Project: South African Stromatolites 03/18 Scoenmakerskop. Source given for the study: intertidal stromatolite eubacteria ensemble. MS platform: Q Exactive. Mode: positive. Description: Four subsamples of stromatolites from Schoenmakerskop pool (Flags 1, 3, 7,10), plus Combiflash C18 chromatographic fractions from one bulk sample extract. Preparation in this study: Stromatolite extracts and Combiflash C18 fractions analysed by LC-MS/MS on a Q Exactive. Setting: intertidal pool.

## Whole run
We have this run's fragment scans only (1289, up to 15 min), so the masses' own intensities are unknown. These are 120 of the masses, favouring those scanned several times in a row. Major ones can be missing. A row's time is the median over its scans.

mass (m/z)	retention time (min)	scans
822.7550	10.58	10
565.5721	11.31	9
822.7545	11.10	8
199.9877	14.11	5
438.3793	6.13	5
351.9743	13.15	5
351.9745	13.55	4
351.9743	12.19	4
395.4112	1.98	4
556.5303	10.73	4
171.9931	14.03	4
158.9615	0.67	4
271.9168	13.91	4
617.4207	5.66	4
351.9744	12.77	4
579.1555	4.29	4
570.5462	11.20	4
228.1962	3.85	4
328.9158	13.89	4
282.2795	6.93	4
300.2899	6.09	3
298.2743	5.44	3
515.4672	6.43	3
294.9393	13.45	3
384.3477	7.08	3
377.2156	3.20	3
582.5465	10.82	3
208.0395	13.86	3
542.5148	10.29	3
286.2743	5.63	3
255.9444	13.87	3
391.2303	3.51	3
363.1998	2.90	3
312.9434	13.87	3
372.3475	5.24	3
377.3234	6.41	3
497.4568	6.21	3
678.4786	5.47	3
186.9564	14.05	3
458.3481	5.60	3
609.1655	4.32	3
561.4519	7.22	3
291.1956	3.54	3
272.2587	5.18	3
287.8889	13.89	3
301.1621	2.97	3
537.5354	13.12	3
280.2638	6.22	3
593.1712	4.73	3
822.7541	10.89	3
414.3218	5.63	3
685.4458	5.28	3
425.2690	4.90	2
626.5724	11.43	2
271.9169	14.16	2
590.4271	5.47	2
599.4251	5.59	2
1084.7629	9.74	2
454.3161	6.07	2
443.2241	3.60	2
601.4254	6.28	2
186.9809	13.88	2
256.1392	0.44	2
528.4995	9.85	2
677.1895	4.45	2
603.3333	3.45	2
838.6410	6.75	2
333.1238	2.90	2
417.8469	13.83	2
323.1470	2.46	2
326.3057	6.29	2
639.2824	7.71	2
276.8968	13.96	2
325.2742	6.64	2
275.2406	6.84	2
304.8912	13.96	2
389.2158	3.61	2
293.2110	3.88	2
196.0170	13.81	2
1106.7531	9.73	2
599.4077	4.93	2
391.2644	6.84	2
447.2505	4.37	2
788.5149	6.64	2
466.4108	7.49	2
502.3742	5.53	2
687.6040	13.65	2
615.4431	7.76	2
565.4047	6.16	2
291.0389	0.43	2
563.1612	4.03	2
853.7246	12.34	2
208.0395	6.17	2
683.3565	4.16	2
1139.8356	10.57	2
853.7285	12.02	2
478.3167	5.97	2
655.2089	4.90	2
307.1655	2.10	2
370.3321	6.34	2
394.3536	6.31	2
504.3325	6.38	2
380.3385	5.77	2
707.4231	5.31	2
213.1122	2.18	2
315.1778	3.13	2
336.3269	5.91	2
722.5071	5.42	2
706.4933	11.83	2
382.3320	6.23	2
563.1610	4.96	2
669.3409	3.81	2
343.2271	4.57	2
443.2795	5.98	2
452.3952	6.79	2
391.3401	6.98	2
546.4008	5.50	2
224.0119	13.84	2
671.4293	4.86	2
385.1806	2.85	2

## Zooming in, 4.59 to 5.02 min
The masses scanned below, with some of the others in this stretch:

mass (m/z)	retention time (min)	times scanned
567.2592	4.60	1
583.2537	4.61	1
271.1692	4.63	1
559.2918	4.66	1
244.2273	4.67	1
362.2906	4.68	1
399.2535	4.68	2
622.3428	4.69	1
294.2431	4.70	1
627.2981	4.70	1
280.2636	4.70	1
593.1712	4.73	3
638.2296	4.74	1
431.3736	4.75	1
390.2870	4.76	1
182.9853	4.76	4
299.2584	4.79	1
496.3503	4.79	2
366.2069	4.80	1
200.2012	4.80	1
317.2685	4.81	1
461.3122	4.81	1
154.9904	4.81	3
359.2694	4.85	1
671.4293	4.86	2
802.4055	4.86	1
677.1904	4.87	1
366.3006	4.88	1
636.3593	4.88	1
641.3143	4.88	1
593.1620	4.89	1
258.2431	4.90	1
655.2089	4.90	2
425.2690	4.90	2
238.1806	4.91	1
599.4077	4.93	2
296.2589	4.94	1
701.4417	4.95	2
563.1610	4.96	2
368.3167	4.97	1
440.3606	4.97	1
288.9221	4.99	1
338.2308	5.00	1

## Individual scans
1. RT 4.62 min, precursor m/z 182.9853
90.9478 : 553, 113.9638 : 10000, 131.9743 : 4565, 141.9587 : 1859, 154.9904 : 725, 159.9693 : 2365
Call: Reads as inorganic or metal-containing ion. Estimated probability 0.80.

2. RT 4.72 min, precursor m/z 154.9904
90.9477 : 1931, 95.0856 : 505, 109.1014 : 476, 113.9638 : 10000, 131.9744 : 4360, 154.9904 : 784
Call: Likely iron adduct ion: FeC4H7N2O+. Estimated probability 0.92.

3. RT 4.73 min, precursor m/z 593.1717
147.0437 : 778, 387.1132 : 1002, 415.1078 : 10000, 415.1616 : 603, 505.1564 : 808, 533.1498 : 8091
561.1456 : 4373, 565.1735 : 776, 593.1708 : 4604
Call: Best ion formula, uncertain: C37H25N2O6+. Estimated probability 0.66.
Peak formulas, by exact mass:
- 147.0437 = C9H7O2+
- 387.1132 = C26H15N2O2+
- 415.1078 = C27H15N2O3+
- 505.1564 = C34H21N2O3+
- 533.1498 = C35H21N2O4+
- 561.1456 = C36H21N2O5+
- 593.1708 = precursor

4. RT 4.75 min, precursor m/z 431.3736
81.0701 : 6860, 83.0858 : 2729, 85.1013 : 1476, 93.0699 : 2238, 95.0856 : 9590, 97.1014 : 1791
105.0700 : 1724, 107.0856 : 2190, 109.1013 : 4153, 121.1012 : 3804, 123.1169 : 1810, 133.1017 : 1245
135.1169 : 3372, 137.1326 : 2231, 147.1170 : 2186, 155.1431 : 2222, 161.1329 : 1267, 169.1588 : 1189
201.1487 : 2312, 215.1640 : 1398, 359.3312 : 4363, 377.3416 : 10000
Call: Precursor loses 3 H2O to 377.3416. Ranked ion formulas (unconfirmed): C25H51O5+, score 0.90. Top candidate: [M+H]+ of C25H50O5. Assuming C25H51O5+: fragments: 377.3416 C25H45O2+, 359.3312 C25H43O+, 215.1640 C12H23O3+, 201.1487 C11H21O3+, 169.1588 C11H21O+, 161.1329 C12H17+, 155.1431 C10H19O+, 147.1170 C11H15+, 137.1326 C10H17+, 135.1169 C10H15+, 133.1017 C10H13+, 123.1169 C9H15+, 121.1012 C9H13+, 109.1013 C8H13+, 107.0856 C8H11+, 105.0700 C8H9+, 97.1014 C7H13+, 95.0856 C7H11+, 93.0699 C7H9+, 85.1013 C6H13+, 83.0858 C6H11+, 81.0701 C6H9+.

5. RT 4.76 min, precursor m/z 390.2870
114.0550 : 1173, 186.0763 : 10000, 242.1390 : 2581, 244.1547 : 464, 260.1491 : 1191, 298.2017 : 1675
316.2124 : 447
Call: By mass alone: 114.0550 C5H8NO2+. Ranked ion formulas (unconfirmed): C20H40NO6+, score 0.23.

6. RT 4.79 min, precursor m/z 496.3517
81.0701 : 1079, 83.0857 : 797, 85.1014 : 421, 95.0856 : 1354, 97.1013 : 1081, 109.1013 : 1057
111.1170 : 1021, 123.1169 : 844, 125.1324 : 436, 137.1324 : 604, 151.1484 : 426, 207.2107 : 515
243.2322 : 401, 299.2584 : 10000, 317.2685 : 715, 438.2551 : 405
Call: Probably MGMG 15:0, C24H46O9, as [M+NH4]+. Estimated probability 0.81.
Peak formulas, by exact mass:
- 81.0701 = C6H9+
- 83.0857 = C6H11+
- 85.1014 = C6H13+
- 95.0856 = C7H11+
- 97.1013 = C7H13+
- 109.1013 = C8H13+
- 111.1170 = C8H15+
- 123.1169 = C9H15+
- 125.1324 = C9H17+
- 137.1324 = C10H17+
- 151.1484 = C11H19+
- 207.2107 = C15H27+
- 243.2322 = C15H31O2+
- 299.2584 = C18H35O3+
- 317.2685 = C18H37O4+

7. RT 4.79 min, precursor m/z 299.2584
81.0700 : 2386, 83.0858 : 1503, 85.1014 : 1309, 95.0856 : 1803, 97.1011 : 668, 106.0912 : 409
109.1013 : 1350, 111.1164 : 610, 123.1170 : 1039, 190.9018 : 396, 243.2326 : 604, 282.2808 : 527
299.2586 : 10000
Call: Composition C18H35O3+; not identified further. Estimated probability 1.00.
Peak formulas, by exact mass:
- 81.0700 = C6H9+
- 83.0858 = C6H11+
- 85.1014 = C6H13+
- 95.0856 = C7H11+
- 97.1011 = C7H13+
- 109.1013 = C8H13+
- 111.1164 = C8H15+
- 123.1170 = C9H15+
- 243.2326 = C15H31O2+
- 299.2586 = precursor

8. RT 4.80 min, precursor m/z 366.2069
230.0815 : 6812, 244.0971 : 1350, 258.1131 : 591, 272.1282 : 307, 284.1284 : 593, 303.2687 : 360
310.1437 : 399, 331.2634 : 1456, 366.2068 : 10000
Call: Best ion formula, uncertain: C23H28NO3+. Estimated probability 0.63.
Peak formulas, by exact mass:
- 230.0815 = C13H12NO3+
- 244.0971 = C14H14NO3+
- 258.1131 = C15H16NO3+
- 272.1282 = C16H18NO3+
- 284.1284 = C17H18NO3+
- 310.1437 = C19H20NO3+
- 366.2068 = precursor
Chance of each structure for C23H27NO3 [M+H]+:
- Leporin A, CC=CC1Oc2c(-c3ccccc3)cn(OC)c(=O)c2C2C(C)CCCC12 0.36
- other 0.64

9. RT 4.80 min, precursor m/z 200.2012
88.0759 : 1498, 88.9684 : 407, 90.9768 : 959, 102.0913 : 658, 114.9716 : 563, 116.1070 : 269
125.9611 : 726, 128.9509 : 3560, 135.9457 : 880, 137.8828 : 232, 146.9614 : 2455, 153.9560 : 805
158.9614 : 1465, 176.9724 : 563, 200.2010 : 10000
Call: Best ion formula, uncertain: C12H26NO+.

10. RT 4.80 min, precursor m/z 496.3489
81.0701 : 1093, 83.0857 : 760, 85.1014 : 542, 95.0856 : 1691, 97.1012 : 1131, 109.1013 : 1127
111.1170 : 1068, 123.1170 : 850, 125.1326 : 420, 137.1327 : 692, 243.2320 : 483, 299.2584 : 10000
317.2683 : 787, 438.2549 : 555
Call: Probably MGMG 15:0, C24H46O9, as [M+NH4]+. Estimated probability 0.81.
Peak formulas, by exact mass:
- 81.0701 = C6H9+
- 83.0857 = C6H11+
- 85.1014 = C6H13+
- 95.0856 = C7H11+
- 97.1012 = C7H13+
- 109.1013 = C8H13+
- 111.1170 = C8H15+
- 123.1170 = C9H15+
- 125.1326 = C9H17+
- 137.1327 = C10H17+
- 243.2320 = C15H31O2+
- 299.2584 = C18H35O3+
- 317.2683 = C18H37O4+

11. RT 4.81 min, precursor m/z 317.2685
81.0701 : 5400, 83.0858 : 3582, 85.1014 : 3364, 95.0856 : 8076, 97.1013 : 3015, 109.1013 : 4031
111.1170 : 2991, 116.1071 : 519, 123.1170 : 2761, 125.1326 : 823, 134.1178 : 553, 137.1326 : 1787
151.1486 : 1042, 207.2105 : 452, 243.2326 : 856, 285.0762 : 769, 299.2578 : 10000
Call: [M+H]+ of MG 15:0, C18H36O4. Estimated probability 0.97.
Peak formulas, by exact mass:
- 81.0701 = C6H9+
- 83.0858 = C6H11+
- 85.1014 = C6H13+
- 95.0856 = C7H11+
- 97.1013 = C7H13+
- 109.1013 = C8H13+
- 111.1170 = C8H15+
- 123.1170 = C9H15+
- 125.1326 = C9H17+
- 137.1326 = C10H17+
- 151.1486 = C11H19+
- 207.2105 = C15H27+
- 243.2326 = C15H31O2+
- 299.2578 = C18H35O3+

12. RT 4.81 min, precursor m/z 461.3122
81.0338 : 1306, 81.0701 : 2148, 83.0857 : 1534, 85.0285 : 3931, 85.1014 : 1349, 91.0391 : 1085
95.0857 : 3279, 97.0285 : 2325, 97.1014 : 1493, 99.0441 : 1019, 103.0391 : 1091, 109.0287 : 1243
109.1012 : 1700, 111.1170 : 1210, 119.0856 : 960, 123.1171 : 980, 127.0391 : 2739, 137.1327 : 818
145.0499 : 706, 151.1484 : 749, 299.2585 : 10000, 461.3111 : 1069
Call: Precursor loses C6H10O5 to 299.2585. Ranked ion formulas (unconfirmed): C24H45O8+, score 0.72; C25H41N4O4+, score 0.09. Top candidate: [M+H]+ of C24H44O8. Assuming C24H45O8+: fragment formulas: 299.2585 C18H35O3+, 151.1484 C11H19+, 145.0499 C6H9O4+, 137.1327 C10H17+, 127.0391 C6H7O3+, 123.1171 C9H15+, 119.0856 C9H11+, 111.1170 C8H15+, 109.1012 C8H13+, 109.0287 C6H5O2+, 103.0391 C4H7O3+, 99.0441 C5H7O2+, 97.1014 C7H13+, 97.0285 C5H5O2+, 95.0857 C7H11+, 91.0391 C3H7O3+, 85.1014 C6H13+, 85.0285 C4H5O2+, 83.0857 C6H11+, 81.0701 C6H9+, 81.0338 C5H5O+.

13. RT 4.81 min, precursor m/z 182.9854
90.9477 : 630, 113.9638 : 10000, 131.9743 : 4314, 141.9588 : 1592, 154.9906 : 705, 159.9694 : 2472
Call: Reads as inorganic or metal-containing ion. Estimated probability 0.80.

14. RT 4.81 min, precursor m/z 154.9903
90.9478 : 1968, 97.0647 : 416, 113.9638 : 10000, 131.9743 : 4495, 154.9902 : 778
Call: Likely iron adduct ion: FeC4H7N2O+. Estimated probability 0.92.

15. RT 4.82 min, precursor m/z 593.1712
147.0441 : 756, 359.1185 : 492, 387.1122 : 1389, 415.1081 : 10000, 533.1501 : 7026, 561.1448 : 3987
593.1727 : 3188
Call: Best ion formula, uncertain: C37H25N2O6+. Estimated probability 0.66.
Peak formulas, by exact mass:
- 147.0441 = C9H7O2+
- 359.1185 = C25H15N2O+
- 387.1122 = C26H15N2O2+
- 415.1081 = C27H15N2O3+
- 533.1501 = C35H21N2O4+
- 561.1448 = C36H21N2O5+
- 593.1727 = precursor

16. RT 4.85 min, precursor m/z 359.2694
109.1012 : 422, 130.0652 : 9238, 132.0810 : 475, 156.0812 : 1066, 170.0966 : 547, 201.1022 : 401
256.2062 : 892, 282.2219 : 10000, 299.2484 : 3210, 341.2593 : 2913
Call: Likely formula C22H34N2O2 ([M+H]+, ion C22H35N2O2+). Estimated probability 0.99. Likely class: Indoles and derivatives.
Peak formulas, by exact mass:
- 109.1012 = C8H13+
- 130.0652 = C9H8N+
- 132.0810 = C9H10N+
- 156.0812 = C11H10N+
- 170.0966 = C12H12N+
- 201.1022 = C12H13N2O+
- 256.2062 = C18H26N+
- 282.2219 = C20H28N+
- 299.2484 = C20H31N2+
- 341.2593 = C22H33N2O+
Chance of each structure for C22H34N2O2 [M+H]+:
- CCCCCCCCCC(O)C(Cc1c[nH]c2ccccc12)NC(C)=O (in silico) 0.20
- other 0.80

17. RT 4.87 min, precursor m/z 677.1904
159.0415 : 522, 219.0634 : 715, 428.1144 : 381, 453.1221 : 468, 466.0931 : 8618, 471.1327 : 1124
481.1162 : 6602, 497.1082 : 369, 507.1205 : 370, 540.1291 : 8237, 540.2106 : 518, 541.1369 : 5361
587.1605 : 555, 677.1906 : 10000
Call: Ranked ion formulas (unconfirmed): C26H38NaO19+, score 0.36.

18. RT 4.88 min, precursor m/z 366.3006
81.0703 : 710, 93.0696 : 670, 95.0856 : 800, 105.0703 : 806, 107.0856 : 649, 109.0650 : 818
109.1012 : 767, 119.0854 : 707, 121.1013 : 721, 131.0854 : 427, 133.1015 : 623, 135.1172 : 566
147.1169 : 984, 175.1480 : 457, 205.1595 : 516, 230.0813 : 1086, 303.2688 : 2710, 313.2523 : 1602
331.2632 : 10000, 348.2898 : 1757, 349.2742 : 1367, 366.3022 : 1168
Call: Composition C22H40NO3+; not identified further. Estimated probability 1.00.
Peak formulas, by exact mass:
- 81.0703 = C6H9+
- 93.0696 = C7H9+
- 95.0856 = C7H11+
- 105.0703 = C8H9+
- 107.0856 = C8H11+
- 109.0650 = C7H9O+
- 109.1012 = C8H13+
- 119.0854 = C9H11+
- 121.1013 = C9H13+
- 131.0854 = C10H11+
- 133.1015 = C10H13+
- 135.1172 = C10H15+
- 147.1169 = C11H15+
- 175.1480 = C13H19+
- 205.1595 = C14H21O+
- 303.2688 = C21H35O+
- 313.2523 = C22H33O+
- 331.2632 = C22H35O2+
- 348.2898 = C22H38NO2+
- 349.2742 = C22H37O3+
- 366.3022 = precursor

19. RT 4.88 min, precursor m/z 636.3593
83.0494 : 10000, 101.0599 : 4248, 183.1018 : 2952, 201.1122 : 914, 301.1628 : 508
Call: Likely formula C30H50O13 ([M+NH4]+, ion C30H54NO13+). Estimated probability 0.83.
Peak formulas, by exact mass:
- 83.0494 = C5H7O+
- 101.0599 = C5H9O2+
- 183.1018 = C10H15O3+
- 201.1122 = C10H17O4+

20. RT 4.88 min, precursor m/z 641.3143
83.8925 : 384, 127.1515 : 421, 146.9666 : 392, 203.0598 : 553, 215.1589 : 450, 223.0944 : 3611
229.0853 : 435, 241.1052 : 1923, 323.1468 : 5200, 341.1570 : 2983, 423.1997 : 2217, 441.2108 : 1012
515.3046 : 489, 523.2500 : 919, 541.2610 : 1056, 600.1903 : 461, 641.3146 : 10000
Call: Appears at about the same time as scan 19, and the two masses fit one molecule, C30H50O13, as [M+NH4]+ there and [M+Na]+ here. So this ion is probably C30H50NaO13+.
Peak formulas, by exact mass:
- 223.0944 = C10H16NaO4+
- 229.0853 = C14H13O3+
- 241.1052 = C10H18NaO5+
- 323.1468 = C15H24NaO6+
- 341.1570 = C15H26NaO7+
- 423.1997 = C20H32NaO8+
- 515.3046 = C23H47O12+
- 523.2500 = C25H40NaO10+
- 541.2610 = C25H42NaO11+
- 641.3146 = precursor

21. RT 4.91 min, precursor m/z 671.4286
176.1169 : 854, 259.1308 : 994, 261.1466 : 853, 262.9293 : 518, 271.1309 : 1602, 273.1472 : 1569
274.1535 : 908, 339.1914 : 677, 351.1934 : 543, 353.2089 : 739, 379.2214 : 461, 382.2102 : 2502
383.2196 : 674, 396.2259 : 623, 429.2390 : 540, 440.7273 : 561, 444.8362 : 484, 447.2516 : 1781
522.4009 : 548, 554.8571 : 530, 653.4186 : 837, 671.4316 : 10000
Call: Precursor loses H2O to 653.4186.

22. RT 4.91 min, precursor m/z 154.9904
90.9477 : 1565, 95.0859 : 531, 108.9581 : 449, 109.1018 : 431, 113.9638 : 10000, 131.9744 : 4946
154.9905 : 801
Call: Likely iron adduct ion: FeC4H7N2O+. Estimated probability 0.92.

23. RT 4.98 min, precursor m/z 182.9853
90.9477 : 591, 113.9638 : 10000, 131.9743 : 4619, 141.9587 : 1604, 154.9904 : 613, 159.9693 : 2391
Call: Reads as inorganic or metal-containing ion. Estimated probability 0.80.

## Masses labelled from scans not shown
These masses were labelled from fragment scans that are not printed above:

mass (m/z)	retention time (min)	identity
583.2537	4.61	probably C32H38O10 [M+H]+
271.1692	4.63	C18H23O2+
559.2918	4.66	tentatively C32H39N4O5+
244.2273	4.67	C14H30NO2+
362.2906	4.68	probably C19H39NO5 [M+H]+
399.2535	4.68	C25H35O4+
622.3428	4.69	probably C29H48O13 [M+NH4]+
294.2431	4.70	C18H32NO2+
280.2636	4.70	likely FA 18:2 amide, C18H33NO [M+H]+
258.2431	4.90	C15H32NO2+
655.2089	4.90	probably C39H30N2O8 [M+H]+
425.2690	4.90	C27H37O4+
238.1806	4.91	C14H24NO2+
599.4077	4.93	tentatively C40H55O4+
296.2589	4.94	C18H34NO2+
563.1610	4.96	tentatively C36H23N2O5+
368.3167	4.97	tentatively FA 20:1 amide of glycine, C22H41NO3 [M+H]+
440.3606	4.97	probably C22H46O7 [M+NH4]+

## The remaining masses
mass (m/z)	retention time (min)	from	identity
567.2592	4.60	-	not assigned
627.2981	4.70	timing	probably [M+Na]+ of the molecule that gives 622.3428 (C29H48O13)
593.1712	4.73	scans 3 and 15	tentatively C37H25N2O6+
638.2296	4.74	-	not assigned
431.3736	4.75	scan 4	not assigned
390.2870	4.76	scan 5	not assigned
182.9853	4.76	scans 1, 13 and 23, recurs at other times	probably an inorganic or metal-containing ion (perhaps background, or a peak's tail)
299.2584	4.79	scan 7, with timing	probably [M+H-H2O]+ of the molecule that gives 317.2685 (MG 15:0)
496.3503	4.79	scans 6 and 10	likely MGMG 15:0, C24H46O9 [M+NH4]+
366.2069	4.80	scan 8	tentatively C23H28NO3+
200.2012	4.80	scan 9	tentatively C12H26NO+
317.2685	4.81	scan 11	MG 15:0, C18H36O4 [M+H]+
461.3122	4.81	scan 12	not assigned
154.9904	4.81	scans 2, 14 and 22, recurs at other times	probably an iron adduct ion (perhaps background, or a peak's tail)
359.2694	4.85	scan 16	probably C22H34N2O2 [M+H]+
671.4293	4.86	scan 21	not assigned
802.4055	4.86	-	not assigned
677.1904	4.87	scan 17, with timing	probably [M+Na]+ of the molecule that gives 655.2089 (C39H30N2O8)
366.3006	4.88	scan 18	C22H40NO3+
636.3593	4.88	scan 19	probably C30H50O13 [M+NH4]+
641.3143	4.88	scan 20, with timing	probably [M+Na]+ of the molecule that gives 636.3593 (C30H50O13)
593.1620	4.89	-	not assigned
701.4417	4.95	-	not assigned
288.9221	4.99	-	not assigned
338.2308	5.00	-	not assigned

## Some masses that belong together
- At 4.69 min, 2 masses probably come from one molecule, C29H48O13: 622.3428 [M+NH4]+ and 627.2981 [M+Na]+.
- At 4.81 min, 2 masses probably come from one molecule, MG 15:0 (C18H36O4): 317.2685 [M+H]+ and 299.2584 [M+H-H2O]+.
- At 4.88 min, 2 masses probably come from one molecule, C30H50O13: 636.3593 [M+NH4]+ and 641.3143 [M+Na]+.
- At 4.90 min, 2 masses probably come from one molecule, C39H30N2O8: 655.2089 [M+H]+ and 677.1904 [M+Na]+.